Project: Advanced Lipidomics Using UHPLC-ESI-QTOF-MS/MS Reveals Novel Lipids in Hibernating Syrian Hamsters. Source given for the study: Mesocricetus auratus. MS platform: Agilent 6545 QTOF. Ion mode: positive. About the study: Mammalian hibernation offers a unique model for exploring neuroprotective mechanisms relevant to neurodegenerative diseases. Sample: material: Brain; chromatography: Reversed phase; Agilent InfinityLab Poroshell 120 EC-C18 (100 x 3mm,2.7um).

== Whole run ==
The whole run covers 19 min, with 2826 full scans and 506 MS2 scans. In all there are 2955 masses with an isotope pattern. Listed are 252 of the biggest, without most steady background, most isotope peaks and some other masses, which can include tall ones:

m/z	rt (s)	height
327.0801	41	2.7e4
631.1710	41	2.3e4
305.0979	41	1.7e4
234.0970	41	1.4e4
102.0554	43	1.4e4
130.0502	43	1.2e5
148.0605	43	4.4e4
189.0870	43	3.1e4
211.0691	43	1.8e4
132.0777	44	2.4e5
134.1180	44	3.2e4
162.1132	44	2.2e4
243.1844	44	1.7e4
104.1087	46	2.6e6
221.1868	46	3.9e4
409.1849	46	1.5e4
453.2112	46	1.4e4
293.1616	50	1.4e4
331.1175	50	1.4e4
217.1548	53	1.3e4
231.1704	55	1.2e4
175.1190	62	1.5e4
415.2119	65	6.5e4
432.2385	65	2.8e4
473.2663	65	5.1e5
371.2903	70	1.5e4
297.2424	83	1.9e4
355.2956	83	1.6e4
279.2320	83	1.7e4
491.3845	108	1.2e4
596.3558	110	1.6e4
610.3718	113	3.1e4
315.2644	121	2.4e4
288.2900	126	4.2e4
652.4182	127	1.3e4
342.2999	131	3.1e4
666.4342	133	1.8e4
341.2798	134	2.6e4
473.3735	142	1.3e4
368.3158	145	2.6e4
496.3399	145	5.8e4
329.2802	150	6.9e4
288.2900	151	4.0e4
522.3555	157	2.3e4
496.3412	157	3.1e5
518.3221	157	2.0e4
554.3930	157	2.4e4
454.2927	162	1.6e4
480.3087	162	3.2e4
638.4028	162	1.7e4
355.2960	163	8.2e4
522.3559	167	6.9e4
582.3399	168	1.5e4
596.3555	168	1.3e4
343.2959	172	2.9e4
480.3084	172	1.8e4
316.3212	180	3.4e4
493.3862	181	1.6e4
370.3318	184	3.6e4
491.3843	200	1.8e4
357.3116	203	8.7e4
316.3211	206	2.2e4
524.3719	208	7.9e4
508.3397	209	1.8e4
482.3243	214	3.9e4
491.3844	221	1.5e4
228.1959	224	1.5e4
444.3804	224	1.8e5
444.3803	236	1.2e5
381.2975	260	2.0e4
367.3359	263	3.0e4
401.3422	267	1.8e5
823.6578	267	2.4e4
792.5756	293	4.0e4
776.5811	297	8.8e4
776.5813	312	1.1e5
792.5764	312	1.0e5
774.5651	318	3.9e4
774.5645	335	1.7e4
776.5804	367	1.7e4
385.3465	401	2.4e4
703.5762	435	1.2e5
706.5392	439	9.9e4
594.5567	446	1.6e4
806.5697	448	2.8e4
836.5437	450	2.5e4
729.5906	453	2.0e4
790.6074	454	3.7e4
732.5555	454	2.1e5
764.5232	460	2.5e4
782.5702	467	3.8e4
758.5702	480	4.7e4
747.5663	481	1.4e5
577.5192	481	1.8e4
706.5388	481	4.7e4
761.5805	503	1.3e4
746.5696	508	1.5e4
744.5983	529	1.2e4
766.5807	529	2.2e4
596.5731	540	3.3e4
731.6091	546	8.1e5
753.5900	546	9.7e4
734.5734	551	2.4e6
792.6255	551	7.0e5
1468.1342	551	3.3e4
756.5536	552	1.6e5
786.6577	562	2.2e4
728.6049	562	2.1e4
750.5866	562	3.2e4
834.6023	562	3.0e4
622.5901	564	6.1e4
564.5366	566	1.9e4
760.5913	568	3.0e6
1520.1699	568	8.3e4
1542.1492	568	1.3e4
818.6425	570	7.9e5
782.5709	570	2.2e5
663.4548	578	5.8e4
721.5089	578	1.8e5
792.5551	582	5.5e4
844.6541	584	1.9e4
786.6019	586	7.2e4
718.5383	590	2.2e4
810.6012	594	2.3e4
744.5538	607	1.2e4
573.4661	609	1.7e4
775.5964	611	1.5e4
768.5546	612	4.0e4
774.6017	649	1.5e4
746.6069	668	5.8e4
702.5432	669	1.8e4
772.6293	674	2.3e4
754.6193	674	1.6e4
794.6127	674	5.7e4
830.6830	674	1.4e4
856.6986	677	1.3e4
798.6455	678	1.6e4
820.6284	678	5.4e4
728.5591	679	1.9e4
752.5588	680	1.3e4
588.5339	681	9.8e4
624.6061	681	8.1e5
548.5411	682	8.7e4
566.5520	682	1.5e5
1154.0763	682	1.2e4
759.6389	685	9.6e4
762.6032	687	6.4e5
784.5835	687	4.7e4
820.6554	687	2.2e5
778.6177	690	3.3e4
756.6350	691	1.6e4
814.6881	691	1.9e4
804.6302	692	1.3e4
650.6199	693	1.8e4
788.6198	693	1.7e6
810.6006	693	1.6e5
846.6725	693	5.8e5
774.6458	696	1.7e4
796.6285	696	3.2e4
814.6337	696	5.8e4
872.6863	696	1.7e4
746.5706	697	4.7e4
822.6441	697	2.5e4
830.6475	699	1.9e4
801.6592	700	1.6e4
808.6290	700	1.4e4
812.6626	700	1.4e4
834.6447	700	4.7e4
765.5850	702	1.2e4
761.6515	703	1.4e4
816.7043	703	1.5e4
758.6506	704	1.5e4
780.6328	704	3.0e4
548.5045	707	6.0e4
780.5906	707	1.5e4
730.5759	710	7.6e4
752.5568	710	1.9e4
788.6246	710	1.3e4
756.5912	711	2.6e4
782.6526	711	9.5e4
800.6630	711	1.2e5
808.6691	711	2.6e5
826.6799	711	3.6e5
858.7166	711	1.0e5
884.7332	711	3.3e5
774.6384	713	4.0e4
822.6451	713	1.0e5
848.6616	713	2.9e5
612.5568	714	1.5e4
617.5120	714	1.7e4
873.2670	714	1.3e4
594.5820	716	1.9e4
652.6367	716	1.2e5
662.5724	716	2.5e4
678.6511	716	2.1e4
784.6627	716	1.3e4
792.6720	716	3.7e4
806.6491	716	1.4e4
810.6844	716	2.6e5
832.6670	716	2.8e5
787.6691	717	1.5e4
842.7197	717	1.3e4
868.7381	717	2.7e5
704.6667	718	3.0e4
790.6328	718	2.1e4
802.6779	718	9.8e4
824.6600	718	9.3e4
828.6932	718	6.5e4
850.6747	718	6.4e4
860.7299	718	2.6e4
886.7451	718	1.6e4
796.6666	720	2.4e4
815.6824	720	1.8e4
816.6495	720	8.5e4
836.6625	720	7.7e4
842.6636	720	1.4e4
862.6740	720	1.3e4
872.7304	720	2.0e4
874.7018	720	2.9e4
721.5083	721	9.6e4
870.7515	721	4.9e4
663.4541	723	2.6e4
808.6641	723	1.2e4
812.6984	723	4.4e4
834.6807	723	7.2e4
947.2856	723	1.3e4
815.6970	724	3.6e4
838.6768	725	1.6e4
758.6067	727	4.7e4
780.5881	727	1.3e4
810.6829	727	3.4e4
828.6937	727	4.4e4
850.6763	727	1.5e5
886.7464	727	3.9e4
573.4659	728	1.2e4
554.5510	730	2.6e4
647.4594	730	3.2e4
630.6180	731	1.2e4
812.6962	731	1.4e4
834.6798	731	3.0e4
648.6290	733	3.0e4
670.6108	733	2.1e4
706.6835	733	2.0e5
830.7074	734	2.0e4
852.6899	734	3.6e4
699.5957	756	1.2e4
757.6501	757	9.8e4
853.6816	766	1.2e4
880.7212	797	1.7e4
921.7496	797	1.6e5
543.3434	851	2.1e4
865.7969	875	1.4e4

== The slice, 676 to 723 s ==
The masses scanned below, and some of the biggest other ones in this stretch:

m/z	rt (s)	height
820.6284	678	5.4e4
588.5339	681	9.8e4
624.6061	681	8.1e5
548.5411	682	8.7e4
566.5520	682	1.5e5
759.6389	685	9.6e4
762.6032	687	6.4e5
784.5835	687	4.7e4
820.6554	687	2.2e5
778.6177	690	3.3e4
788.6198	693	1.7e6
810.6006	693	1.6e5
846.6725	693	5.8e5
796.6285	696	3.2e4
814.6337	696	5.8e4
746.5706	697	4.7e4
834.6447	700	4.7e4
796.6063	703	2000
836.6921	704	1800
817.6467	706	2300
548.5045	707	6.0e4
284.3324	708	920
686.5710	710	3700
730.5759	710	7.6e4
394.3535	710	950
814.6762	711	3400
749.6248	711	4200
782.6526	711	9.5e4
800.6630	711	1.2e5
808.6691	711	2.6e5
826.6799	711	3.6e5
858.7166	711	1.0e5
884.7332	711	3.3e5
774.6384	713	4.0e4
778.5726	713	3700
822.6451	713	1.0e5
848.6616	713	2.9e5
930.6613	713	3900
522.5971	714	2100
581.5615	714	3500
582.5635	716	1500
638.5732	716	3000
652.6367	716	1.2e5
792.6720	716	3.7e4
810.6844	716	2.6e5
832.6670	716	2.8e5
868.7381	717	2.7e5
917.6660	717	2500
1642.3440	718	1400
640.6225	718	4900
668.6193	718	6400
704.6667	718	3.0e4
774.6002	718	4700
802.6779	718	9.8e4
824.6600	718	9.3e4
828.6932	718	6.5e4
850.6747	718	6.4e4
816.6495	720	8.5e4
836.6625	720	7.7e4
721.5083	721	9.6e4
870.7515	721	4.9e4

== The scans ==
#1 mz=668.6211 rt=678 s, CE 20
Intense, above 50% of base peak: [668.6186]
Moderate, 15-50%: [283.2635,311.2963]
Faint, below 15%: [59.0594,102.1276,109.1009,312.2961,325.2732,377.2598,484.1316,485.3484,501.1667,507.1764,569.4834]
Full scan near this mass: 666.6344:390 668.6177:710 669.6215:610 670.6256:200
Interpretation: Low-mass fragments fit 102.1276 C6H16N+, 59.0594 C2H7N2+.

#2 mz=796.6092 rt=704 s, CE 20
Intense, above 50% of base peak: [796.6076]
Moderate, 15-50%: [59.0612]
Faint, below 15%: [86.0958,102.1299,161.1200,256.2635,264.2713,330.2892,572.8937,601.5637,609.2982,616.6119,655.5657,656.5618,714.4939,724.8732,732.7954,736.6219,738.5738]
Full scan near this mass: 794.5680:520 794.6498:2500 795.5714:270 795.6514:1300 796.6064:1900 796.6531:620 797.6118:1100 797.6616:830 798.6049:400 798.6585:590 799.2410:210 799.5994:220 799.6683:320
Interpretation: Low-mass fragments fit 86.0958 C5H12N+, 59.0612 C2H7N2+.

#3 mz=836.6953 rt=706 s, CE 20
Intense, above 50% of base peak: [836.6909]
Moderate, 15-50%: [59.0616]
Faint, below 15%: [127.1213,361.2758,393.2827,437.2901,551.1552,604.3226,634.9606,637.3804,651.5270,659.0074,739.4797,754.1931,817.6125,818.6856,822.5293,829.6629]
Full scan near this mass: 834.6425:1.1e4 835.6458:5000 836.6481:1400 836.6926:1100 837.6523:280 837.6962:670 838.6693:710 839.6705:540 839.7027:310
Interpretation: Low-mass fragments fit 127.1213 C7H15N2+, 59.0616 C2H7N2+. The spectrum may be mixed.

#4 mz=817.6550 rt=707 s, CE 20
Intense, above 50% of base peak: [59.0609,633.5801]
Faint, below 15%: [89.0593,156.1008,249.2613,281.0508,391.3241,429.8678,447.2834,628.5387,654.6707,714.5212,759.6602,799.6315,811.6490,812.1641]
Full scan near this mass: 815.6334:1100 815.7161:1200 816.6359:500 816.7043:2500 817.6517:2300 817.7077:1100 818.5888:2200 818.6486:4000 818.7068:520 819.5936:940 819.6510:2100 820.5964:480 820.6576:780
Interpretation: Low-mass fragments fit 89.0593 C4H9O2+, 59.0609 C2H7N2+.

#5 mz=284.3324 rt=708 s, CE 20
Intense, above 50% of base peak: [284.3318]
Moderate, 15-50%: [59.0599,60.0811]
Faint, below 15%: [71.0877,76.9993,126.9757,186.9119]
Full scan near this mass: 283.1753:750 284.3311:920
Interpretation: Tentative composition C19H42N+.

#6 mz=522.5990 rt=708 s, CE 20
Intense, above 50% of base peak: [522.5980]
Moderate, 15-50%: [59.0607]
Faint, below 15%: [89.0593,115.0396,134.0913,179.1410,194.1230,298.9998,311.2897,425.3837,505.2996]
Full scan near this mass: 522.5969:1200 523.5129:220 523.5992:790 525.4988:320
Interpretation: Low-mass fragments fit 89.0593 C4H9O2+, 59.0607 C2H7N2+. Possible markers: 89.0593 (polyethylene glycol unit).

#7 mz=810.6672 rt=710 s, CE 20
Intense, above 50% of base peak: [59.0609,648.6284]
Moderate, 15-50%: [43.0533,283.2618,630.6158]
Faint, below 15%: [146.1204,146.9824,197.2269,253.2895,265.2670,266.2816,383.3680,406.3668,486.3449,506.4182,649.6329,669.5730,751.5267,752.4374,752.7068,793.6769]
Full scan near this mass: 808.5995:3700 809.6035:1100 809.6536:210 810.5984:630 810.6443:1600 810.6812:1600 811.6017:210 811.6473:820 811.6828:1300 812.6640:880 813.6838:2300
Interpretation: Low-mass fragments fit 59.0609 C2H7N2+, 43.0533 C3H7+.

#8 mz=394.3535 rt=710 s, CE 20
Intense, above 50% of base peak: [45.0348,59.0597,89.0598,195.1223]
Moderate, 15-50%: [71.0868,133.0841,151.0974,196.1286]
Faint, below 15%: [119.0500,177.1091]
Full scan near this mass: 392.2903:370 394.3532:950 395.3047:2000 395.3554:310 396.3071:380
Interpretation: Likely formula C21H44O5 ([M+NH4]+, ion C21H48NO5+). Estimated probability 0.93. Likely class: Organooxygen compounds.
Peaks: 45.0348: C2H5O+ | 71.0868: C5H11+ | 151.0974: C6H15O4+ | 195.1223: C8H19O5+ (loss of C13H29N)
Ranked candidates for C21H44O5 [M+NH4]+: 2-[2-[2-(2-tridecoxyethoxy)ethoxy]ethoxy]ethanol, CCCCCCCCCCCCCOCCOCCOCCOCCO 0.16 | CCCCCCCCCCCC(C)OCCOCCOCCOCCO (in silico) 0.03 | something else 0.81

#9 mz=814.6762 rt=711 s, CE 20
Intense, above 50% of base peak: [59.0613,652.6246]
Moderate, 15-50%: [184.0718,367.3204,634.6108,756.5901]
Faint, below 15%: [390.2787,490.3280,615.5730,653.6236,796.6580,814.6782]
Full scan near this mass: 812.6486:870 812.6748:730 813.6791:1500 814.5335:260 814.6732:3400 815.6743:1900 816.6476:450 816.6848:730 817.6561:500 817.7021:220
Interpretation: Tentative composition C47H92NO9+. This ion alone may not settle the call. Estimated probability 0.57.
Peaks: 367.3204: C23H43O3+ | 390.2787: C27H36NO+ | 634.6108: C41H80NO3+ (loss of C6H12O6) | 652.6246: C41H82NO4+ (loss of C6H10O5) | 653.6236: C45H81O2+ | 756.5901: C43H82NO9+ (loss of C4H10) | 796.6580: C47H90NO8+ (loss of H2O) | 814.6782: C47H92NO9+ (precursor)

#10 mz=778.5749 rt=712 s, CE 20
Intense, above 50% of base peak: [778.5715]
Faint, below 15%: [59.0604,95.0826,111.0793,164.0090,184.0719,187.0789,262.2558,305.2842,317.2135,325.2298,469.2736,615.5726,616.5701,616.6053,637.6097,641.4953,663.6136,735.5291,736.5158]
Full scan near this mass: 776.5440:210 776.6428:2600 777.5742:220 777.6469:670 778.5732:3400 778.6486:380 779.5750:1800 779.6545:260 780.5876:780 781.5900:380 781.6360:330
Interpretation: Likely the lipid PE O-38:3 (C43H82NO7P, [M+Na]+). This ion alone may not settle the call. Estimated probability 0.86.
Peaks: 735.5291: C41H77NaO7P+ (loss of C2H5N) | 736.5158: C40H76NNaO7P+ (loss of C3H6) | 778.5715: C43H82NNaO7P+ (precursor)

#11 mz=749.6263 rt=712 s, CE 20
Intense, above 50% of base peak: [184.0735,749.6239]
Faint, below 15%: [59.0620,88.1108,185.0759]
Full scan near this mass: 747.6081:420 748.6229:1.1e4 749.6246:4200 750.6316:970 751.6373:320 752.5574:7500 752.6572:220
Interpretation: Likely the lipid SM 36:0;O3 (C41H85N2O7P, [M+H]+). Estimated probability 0.78.
Peaks: 59.0620: C2H7N2+ | 88.1108: C5H14N+ | 749.6239: C41H86N2O7P+ (precursor)

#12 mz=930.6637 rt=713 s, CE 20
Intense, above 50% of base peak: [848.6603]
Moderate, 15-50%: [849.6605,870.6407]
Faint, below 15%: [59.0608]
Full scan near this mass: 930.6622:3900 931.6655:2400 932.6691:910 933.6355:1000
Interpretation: Neutral losses: C2H4O2 to 870.6407. Low-mass fragments fit 59.0608 C2H7N2+.

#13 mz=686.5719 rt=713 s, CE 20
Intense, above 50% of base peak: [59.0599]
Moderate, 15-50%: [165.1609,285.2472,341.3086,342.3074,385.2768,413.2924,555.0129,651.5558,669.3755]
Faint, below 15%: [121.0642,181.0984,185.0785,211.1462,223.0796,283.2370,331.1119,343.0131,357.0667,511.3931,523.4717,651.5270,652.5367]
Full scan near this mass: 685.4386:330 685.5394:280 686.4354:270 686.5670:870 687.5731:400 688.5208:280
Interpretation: Tentative composition C43H76NO5+. Some main peaks are unassigned, so the spectrum may be mixed.

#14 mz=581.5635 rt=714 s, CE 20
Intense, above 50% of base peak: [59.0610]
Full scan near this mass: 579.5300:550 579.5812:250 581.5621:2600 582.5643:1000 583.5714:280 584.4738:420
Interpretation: Low-mass fragments fit 59.0610 C2H7N2+. Candidate ion formulas, none certain: C36H73N2O3+, score 0.89. The first would be C36H72N2O3 as [M+H]+.

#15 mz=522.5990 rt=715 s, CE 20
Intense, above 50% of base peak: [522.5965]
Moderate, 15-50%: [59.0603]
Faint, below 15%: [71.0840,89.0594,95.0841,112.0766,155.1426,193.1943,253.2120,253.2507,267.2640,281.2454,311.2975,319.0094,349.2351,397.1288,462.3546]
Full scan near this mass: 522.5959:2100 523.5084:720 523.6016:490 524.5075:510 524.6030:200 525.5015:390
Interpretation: Low-mass fragments fit 89.0594 C4H9O2+, 71.0840 C5H11+, 59.0603 C2H7N2+. Possible markers: 89.0594 (polyethylene glycol unit).

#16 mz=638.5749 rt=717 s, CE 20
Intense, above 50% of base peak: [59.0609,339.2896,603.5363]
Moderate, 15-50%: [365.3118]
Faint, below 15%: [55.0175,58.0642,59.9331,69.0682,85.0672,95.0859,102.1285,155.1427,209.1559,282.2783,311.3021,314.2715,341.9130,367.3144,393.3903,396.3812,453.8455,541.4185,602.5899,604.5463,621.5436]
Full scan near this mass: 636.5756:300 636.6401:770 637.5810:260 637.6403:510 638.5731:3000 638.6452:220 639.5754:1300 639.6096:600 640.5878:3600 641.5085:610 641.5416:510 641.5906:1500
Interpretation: Tentative composition C39H76NO5+. Estimated probability 0.90.
Peaks: 55.0175: C3H3O+ | 69.0682: C5H9+ | 95.0859: C7H11+ | 155.1427: C10H19O+ | 282.2783: C18H36NO+ | 314.2715: C18H36NO3+ | 339.2896: C21H39O3+ | 396.3812: C25H50NO2+ | 603.5363: C39H71O4+ (loss of H2O + NH3) | 621.5436: C39H73O5+ (loss of NH3)

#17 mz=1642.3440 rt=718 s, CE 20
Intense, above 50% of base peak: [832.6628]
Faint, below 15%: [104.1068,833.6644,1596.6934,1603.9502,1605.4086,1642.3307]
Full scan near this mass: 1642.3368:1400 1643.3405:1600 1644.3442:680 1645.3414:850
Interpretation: Tentative composition C96H182N2NaO16+. This ion alone may not settle the call. Some main peaks are unassigned, so the spectrum may be mixed.

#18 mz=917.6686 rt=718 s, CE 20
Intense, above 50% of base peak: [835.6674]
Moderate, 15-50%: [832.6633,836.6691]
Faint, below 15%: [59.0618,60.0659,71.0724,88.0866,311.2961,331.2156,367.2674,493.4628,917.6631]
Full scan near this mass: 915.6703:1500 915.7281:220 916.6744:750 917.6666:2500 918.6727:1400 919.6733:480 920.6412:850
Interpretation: Low-mass fragments fit 88.0866 C3H10N3+, 59.0618 C2H7N2+.

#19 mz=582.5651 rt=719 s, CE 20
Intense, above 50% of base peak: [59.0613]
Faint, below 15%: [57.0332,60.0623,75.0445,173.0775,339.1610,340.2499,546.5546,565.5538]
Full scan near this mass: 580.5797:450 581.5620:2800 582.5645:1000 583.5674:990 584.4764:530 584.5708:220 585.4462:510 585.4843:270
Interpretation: Low-mass fragments fit 75.0445 C3H7O2+, 59.0613 C2H7N2+, 57.0332 C3H5O+.

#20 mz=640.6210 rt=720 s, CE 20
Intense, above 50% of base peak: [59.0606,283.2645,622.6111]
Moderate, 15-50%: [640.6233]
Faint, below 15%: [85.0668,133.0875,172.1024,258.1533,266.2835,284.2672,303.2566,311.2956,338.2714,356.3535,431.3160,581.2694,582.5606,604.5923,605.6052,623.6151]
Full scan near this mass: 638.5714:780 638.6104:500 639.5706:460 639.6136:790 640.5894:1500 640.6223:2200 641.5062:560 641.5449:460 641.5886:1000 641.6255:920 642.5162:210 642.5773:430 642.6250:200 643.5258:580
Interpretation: Tentative composition C40H82NO4+. Estimated probability 0.74.
Peaks: 266.2835: C18H36N+ | 283.2645: C18H35O2+ | 311.2956: C20H39O2+ | 356.3535: C22H46NO2+ | 622.6111: C40H80NO3+ (loss of H2O) | 640.6233: C40H82NO4+ (precursor)

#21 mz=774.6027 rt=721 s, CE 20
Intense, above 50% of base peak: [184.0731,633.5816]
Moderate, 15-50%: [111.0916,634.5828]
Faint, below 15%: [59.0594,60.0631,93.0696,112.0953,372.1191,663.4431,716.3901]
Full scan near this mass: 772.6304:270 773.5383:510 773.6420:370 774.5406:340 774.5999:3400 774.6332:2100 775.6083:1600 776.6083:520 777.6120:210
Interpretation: Ion formula C43H85NO8P+; adduct and structure open. Estimated probability 0.96. Likely class: Glycerophospholipids.
Peaks: 93.0696: C7H9+ | 184.0731: C5H15NO4P+ | 633.5816: C41H77O4+ (loss of C2H8NO4P)

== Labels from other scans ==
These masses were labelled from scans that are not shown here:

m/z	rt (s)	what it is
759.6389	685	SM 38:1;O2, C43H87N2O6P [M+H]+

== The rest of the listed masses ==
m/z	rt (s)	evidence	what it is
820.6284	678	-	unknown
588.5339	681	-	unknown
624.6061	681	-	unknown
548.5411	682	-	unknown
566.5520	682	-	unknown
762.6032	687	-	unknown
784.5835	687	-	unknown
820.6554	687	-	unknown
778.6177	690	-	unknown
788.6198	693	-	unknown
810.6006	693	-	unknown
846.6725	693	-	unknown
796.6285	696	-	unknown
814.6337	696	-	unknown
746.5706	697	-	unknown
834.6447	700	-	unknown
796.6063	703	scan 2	unknown
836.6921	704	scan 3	unknown
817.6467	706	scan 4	unknown
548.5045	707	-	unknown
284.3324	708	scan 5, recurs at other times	tentatively C19H42N+ (perhaps background, or a peak's tail)
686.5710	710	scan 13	tentatively C43H76NO5+ (the spectrum may be mixed)
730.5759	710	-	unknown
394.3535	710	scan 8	probably C21H44O5 [M+NH4]+
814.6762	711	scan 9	tentatively C47H92NO9+
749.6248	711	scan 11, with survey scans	probably an isotope peak of 748.6221, and not the ion that its scan alone suggests
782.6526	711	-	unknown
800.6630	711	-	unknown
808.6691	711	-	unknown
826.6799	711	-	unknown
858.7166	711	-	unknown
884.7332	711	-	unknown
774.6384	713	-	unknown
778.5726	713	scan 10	likely PE O-38:3, C43H82NO7P [M+Na]+
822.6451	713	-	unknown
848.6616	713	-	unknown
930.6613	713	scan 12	unknown
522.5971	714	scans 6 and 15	unknown
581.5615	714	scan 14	unknown
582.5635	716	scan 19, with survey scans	probably an isotope peak of 581.5615
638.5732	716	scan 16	tentatively C39H76NO5+
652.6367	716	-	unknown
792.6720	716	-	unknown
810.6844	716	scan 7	unknown
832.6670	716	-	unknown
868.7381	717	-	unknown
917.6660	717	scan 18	unknown
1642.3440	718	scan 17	tentatively C96H182N2NaO16+ (the spectrum may be mixed)
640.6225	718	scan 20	tentatively C40H82NO4+
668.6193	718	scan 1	unknown
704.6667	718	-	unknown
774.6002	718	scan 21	C43H85NO8P+
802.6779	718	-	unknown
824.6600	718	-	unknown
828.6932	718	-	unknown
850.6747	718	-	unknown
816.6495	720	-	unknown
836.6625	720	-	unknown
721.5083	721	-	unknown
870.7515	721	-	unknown